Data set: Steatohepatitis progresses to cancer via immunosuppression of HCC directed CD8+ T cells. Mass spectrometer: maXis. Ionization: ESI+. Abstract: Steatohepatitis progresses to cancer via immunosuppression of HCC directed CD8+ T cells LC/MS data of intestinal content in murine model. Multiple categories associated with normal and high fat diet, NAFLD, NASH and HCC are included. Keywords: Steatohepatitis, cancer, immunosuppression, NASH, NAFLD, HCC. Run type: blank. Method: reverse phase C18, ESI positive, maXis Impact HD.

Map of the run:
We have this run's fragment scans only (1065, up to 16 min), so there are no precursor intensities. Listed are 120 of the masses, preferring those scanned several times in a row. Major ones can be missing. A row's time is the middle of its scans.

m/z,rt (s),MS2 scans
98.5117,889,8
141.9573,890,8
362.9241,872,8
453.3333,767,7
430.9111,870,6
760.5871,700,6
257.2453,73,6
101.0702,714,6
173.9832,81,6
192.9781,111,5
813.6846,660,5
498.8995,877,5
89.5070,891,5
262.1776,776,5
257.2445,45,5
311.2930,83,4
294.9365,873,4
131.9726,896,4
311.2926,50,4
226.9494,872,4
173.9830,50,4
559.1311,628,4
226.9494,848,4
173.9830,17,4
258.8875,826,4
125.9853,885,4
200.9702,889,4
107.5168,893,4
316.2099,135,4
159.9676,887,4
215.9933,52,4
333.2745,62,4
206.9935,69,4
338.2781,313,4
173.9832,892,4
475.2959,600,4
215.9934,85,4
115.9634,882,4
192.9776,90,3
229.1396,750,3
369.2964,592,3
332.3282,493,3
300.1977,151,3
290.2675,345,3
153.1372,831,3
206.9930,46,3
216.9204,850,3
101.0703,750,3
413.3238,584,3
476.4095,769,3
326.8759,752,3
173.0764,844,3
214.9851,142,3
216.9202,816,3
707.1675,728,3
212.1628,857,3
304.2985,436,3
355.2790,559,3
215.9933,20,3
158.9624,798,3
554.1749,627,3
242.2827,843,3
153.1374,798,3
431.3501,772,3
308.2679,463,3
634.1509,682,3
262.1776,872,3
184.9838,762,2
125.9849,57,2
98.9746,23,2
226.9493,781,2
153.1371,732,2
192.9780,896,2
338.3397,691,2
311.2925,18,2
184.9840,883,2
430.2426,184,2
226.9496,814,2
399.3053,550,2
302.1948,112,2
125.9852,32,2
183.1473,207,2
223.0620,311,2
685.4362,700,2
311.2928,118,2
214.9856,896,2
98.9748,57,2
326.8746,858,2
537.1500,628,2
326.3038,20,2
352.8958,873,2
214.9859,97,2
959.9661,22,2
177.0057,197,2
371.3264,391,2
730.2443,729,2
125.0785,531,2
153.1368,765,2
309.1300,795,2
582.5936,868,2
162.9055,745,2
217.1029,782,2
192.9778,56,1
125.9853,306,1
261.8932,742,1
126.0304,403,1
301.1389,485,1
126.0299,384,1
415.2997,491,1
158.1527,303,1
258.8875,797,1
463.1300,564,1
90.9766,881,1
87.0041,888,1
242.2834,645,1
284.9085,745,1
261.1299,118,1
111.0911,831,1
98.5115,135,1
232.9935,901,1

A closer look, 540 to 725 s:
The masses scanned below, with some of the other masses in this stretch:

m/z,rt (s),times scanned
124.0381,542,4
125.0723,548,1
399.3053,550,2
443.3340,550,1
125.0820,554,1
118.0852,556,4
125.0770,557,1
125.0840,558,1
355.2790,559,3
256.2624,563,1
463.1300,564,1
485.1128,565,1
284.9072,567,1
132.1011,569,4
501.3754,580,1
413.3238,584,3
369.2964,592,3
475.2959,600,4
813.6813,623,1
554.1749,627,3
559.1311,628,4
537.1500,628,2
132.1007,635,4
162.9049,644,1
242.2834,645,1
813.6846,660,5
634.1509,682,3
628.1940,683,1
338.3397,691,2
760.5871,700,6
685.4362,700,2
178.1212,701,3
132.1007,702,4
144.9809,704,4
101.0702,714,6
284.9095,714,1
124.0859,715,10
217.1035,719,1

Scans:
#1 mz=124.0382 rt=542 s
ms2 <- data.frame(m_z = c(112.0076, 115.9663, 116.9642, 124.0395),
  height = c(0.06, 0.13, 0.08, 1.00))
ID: Ion formula C6H6NO2+; adduct and structure open. This scan alone may not settle the call.

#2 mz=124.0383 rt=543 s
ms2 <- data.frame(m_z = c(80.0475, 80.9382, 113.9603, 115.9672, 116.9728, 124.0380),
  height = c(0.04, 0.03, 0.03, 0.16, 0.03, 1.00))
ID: Ion formula C6H6NO2+; adduct and structure open. This scan alone may not settle the call.

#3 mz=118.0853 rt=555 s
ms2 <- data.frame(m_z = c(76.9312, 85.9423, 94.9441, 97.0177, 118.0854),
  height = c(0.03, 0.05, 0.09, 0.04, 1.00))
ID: Ion formula probably C5H12NO2+.

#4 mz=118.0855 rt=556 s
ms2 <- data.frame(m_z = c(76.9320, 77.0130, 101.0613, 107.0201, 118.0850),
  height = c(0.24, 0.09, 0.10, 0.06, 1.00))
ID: Ion formula probably C5H12NO2+.

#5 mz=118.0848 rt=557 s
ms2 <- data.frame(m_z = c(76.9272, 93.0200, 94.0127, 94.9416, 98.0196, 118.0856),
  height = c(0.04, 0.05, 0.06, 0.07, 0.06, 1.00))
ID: Ion formula probably C5H12NO2+. This scan alone may not settle the call.

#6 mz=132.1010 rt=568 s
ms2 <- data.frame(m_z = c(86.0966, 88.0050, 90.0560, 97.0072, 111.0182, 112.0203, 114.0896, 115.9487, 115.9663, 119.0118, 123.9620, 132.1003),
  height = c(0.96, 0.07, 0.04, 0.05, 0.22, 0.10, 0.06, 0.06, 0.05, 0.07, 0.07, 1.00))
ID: [M+H]+ of C6H13NO2; a weak lead is Leucine, CC(C)CC(N)C(=O)O or something close to it. This scan alone may not settle the call.
Peak formulas, by exact mass: m/z 86.0966 C5H12N+; m/z 114.0896 C6H12NO+; m/z 132.1003 C6H14NO2+ (precursor)

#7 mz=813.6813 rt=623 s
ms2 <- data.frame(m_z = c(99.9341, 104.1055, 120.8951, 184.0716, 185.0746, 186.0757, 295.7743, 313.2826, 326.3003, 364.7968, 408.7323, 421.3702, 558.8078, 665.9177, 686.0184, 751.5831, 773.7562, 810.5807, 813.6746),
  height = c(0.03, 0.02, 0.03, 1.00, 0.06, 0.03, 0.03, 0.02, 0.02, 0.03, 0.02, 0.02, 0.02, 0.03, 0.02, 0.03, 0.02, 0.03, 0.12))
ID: Level 3: SM 42:2;O2 | C47H93N2O6P | [M+H]+.
Peak formulas, by exact mass: m/z 184.0716 C5H15NO4P+; m/z 813.6746 C47H94N2O6P+ (precursor)

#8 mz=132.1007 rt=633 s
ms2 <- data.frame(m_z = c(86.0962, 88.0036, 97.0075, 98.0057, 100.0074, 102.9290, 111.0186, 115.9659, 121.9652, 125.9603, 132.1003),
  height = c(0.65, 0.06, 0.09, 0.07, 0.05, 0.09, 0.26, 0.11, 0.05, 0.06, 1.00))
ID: Ion C6H14NO2+, likely [M+H]+ of C6H13NO2; structure open. Class: Carboxylic acids and derivatives.
Peak formulas, by exact mass: m/z 86.0962 C5H12N+; m/z 132.1003 C6H14NO2+ (precursor)
Structure candidates for C6H13NO2 [M+H]+, most likely first: Leucine, CC(C)CC(N)C(=O)O, p=50%; Isoleucine, CCC(C)C(N)C(=O)O, p=7%; something else, p=43%

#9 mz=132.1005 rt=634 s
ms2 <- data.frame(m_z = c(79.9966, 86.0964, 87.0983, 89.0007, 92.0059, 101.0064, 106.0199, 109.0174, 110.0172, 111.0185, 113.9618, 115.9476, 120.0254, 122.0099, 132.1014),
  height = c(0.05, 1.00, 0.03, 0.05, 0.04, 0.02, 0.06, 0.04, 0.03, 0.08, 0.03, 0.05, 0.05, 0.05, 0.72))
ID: Ion C6H14NO2+, likely [M+H]+ of C6H13NO2; structure open. Class: Carboxylic acids and derivatives.
Peak formulas, by exact mass: m/z 86.0964 C5H12N+; m/z 132.1014 C6H14NO2+ (precursor)
Structure candidates for C6H13NO2 [M+H]+, most likely first: Leucine, CC(C)CC(N)C(=O)O, p=49%; Isoleucine, CCC(C)C(N)C(=O)O, p=7%; something else, p=44%

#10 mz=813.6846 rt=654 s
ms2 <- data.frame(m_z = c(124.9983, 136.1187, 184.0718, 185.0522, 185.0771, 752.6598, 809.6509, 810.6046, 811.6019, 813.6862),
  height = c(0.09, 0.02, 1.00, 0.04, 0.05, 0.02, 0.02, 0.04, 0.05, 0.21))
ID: SM 42:2;O2, C47H93N2O6P, [M+H]+; sphingomyelin by its class-specific fragments.
Peak formulas, by exact mass: m/z 184.0718 C5H15NO4P+; m/z 813.6862 C47H94N2O6P+ (precursor)

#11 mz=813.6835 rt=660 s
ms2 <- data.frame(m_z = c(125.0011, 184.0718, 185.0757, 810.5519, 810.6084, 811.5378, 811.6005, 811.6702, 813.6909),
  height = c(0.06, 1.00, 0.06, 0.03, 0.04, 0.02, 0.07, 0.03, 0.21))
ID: [M+H]+ of SM 42:2;O2, C47H93N2O6P (rule-based lipid annotation). Only the total of carbons and double bonds is known.
Peak formulas, by exact mass: m/z 125.0011 C2H6O4P+; m/z 184.0718 C5H15NO4P+; m/z 813.6909 C47H94N2O6P+ (precursor)

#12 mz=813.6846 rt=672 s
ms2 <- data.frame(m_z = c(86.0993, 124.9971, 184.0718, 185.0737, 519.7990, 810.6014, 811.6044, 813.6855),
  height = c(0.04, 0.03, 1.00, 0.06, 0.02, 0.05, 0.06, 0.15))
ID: Level 3: SM 42:2;O2 | C47H93N2O6P | [M+H]+.
Peak formulas, by exact mass: m/z 184.0718 C5H15NO4P+; m/z 813.6855 C47H94N2O6P+ (precursor)

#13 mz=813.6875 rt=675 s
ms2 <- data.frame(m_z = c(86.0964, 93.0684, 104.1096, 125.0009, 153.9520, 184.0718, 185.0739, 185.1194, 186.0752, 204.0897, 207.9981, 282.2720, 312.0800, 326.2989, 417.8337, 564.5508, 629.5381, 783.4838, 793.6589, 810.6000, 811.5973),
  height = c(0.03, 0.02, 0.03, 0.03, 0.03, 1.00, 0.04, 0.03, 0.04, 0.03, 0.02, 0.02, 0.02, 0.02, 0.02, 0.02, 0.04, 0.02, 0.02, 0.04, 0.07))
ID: Level 3: SM 42:2;O2 | C47H93N2O6P | [M+H]+. Only the total of carbons and double bonds is known.
Peak formulas, by exact mass: m/z 184.0718 C5H15NO4P+; m/z 629.5381 C36H74N2O4P+

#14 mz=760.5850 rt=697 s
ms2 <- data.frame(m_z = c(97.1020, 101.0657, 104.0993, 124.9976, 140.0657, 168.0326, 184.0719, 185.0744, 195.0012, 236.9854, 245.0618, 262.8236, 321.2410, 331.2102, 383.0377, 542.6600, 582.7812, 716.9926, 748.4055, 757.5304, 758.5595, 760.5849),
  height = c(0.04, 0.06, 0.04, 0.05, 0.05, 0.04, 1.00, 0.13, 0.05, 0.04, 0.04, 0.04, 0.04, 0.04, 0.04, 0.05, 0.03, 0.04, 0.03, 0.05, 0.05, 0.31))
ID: PC 34:1, C42H82NO8P, [M+H]+; phosphatidylcholine by its class-specific fragments. Only the total of carbons and double bonds is known.
Peak formulas, by exact mass: m/z 97.1020 C7H13+; m/z 184.0719 C5H15NO4P+; m/z 760.5849 C42H83NO8P+ (precursor)

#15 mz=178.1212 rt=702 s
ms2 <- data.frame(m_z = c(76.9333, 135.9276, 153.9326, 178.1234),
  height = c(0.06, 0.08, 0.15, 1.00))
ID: Ion formula probably C11H16NO+. This scan alone may not settle the call.

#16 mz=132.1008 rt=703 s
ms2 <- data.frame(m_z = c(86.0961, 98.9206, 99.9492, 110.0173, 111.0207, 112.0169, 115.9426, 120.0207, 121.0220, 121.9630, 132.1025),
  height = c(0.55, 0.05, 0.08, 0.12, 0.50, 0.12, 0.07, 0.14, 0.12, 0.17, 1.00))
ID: Ion C6H14NO2+, likely [M+H]+ of C6H13NO2; structure open.

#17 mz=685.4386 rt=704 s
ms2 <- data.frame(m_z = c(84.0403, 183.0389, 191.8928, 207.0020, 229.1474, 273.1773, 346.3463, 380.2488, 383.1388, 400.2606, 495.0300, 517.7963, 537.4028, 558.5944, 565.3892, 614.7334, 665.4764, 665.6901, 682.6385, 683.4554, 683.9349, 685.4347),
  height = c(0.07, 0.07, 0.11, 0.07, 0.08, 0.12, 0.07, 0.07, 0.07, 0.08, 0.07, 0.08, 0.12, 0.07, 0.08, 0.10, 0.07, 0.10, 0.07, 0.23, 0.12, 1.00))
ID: Ion formula C42H63NaO4P+; adduct and structure open. Another ion of the same compound would help confirm this.

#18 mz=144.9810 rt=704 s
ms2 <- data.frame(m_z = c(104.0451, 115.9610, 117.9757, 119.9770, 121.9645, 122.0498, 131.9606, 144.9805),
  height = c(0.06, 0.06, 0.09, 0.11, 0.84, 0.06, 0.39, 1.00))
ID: Ion formula probably C2H7ClO3P+. This scan alone may not settle the call. Some main peaks are unassigned, so the spectrum may be mixed.

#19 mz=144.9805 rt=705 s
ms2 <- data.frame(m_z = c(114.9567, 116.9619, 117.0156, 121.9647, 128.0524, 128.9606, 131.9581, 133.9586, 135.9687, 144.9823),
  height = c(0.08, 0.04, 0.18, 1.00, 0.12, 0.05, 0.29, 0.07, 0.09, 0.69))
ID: Ion formula probably C2H7ClO3P+. This scan alone may not settle the call. Some main peaks are unassigned, so the spectrum may be mixed.

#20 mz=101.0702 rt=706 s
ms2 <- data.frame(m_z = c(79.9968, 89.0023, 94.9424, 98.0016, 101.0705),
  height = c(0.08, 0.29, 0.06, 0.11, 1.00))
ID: Ion formula probably C4H9N2O+. This scan alone may not settle the call.

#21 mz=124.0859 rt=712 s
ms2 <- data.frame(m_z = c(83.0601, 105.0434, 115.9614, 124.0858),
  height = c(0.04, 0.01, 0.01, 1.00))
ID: Ion formula probably C6H10N3+.
Peak formulas, by exact mass: m/z 83.0601 C4H7N2+; m/z 124.0858 C6H10N3+ (precursor)

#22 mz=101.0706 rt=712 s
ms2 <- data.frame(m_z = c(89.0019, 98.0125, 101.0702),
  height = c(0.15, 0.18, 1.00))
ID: Ion formula C4H9N2O+; adduct and structure open. This scan alone may not settle the call.

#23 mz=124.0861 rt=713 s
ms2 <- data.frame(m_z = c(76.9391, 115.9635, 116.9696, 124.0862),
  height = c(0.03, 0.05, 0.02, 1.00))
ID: Ion formula probably C6H10N3+. This scan alone may not settle the call.

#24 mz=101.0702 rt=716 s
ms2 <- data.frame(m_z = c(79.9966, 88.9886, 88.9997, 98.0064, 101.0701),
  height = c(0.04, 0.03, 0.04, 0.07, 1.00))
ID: Ion formula C4H9N2O+; adduct and structure open. This scan alone may not settle the call.

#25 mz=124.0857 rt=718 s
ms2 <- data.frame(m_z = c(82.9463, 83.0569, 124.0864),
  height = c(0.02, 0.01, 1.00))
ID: Ion formula probably C6H10N3+. This scan alone may not settle the call.

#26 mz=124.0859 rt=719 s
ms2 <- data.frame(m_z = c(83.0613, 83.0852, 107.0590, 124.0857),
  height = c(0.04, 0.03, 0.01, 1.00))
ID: Ion formula probably C6H10N3+.
Peak formulas, by exact mass: m/z 83.0613 C4H7N2+; m/z 107.0590 C6H7N2+; m/z 124.0857 C6H10N3+ (precursor)

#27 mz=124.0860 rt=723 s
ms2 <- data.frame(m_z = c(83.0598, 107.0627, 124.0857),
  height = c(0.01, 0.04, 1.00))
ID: Ion formula C6H10N3+; adduct and structure open. This scan alone may not settle the call.

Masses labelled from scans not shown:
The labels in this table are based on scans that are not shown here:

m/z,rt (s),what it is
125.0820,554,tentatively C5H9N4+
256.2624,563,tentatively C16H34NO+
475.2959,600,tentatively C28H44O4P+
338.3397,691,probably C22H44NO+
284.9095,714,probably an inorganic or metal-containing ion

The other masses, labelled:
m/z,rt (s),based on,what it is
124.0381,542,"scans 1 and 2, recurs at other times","probably C6H6NO2+ (perhaps background, or a peak's tail)"
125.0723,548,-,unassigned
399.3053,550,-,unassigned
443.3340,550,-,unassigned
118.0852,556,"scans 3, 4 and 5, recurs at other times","tentatively C5H12NO2+ (perhaps background, or a peak's tail)"
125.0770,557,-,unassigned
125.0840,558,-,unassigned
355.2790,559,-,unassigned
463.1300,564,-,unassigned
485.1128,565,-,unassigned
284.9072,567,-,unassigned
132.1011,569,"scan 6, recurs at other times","tentatively Leucine or an isomer, C6H13NO2 [M+H]+ (perhaps background, or a peak's tail)"
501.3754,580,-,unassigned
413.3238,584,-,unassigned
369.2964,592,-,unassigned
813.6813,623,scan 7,"SM 42:2;O2, C47H93N2O6P [M+H]+"
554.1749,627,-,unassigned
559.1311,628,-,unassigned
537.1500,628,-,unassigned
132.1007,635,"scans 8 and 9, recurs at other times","probably C6H13NO2 [M+H]+ (perhaps background, or a peak's tail)"
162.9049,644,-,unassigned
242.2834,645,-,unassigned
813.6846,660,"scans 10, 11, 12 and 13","SM 42:2;O2, C47H93N2O6P [M+H]+"
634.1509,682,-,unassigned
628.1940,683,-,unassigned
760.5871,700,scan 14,"PC 34:1, C42H82NO8P [M+H]+"
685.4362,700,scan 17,probably C42H63NaO4P+
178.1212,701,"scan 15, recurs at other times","tentatively C11H16NO+ (perhaps background, or a peak's tail)"
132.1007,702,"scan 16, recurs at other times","probably C6H13NO2 [M+H]+ (perhaps background, or a peak's tail)"
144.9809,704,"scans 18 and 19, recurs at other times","tentatively C2H7ClO3P+ (the spectrum may be mixed) (perhaps background, or a peak's tail)"
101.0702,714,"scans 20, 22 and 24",tentatively C4H9N2O+
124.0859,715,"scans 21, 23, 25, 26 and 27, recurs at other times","tentatively C6H10N3+ (perhaps background, or a peak's tail)"
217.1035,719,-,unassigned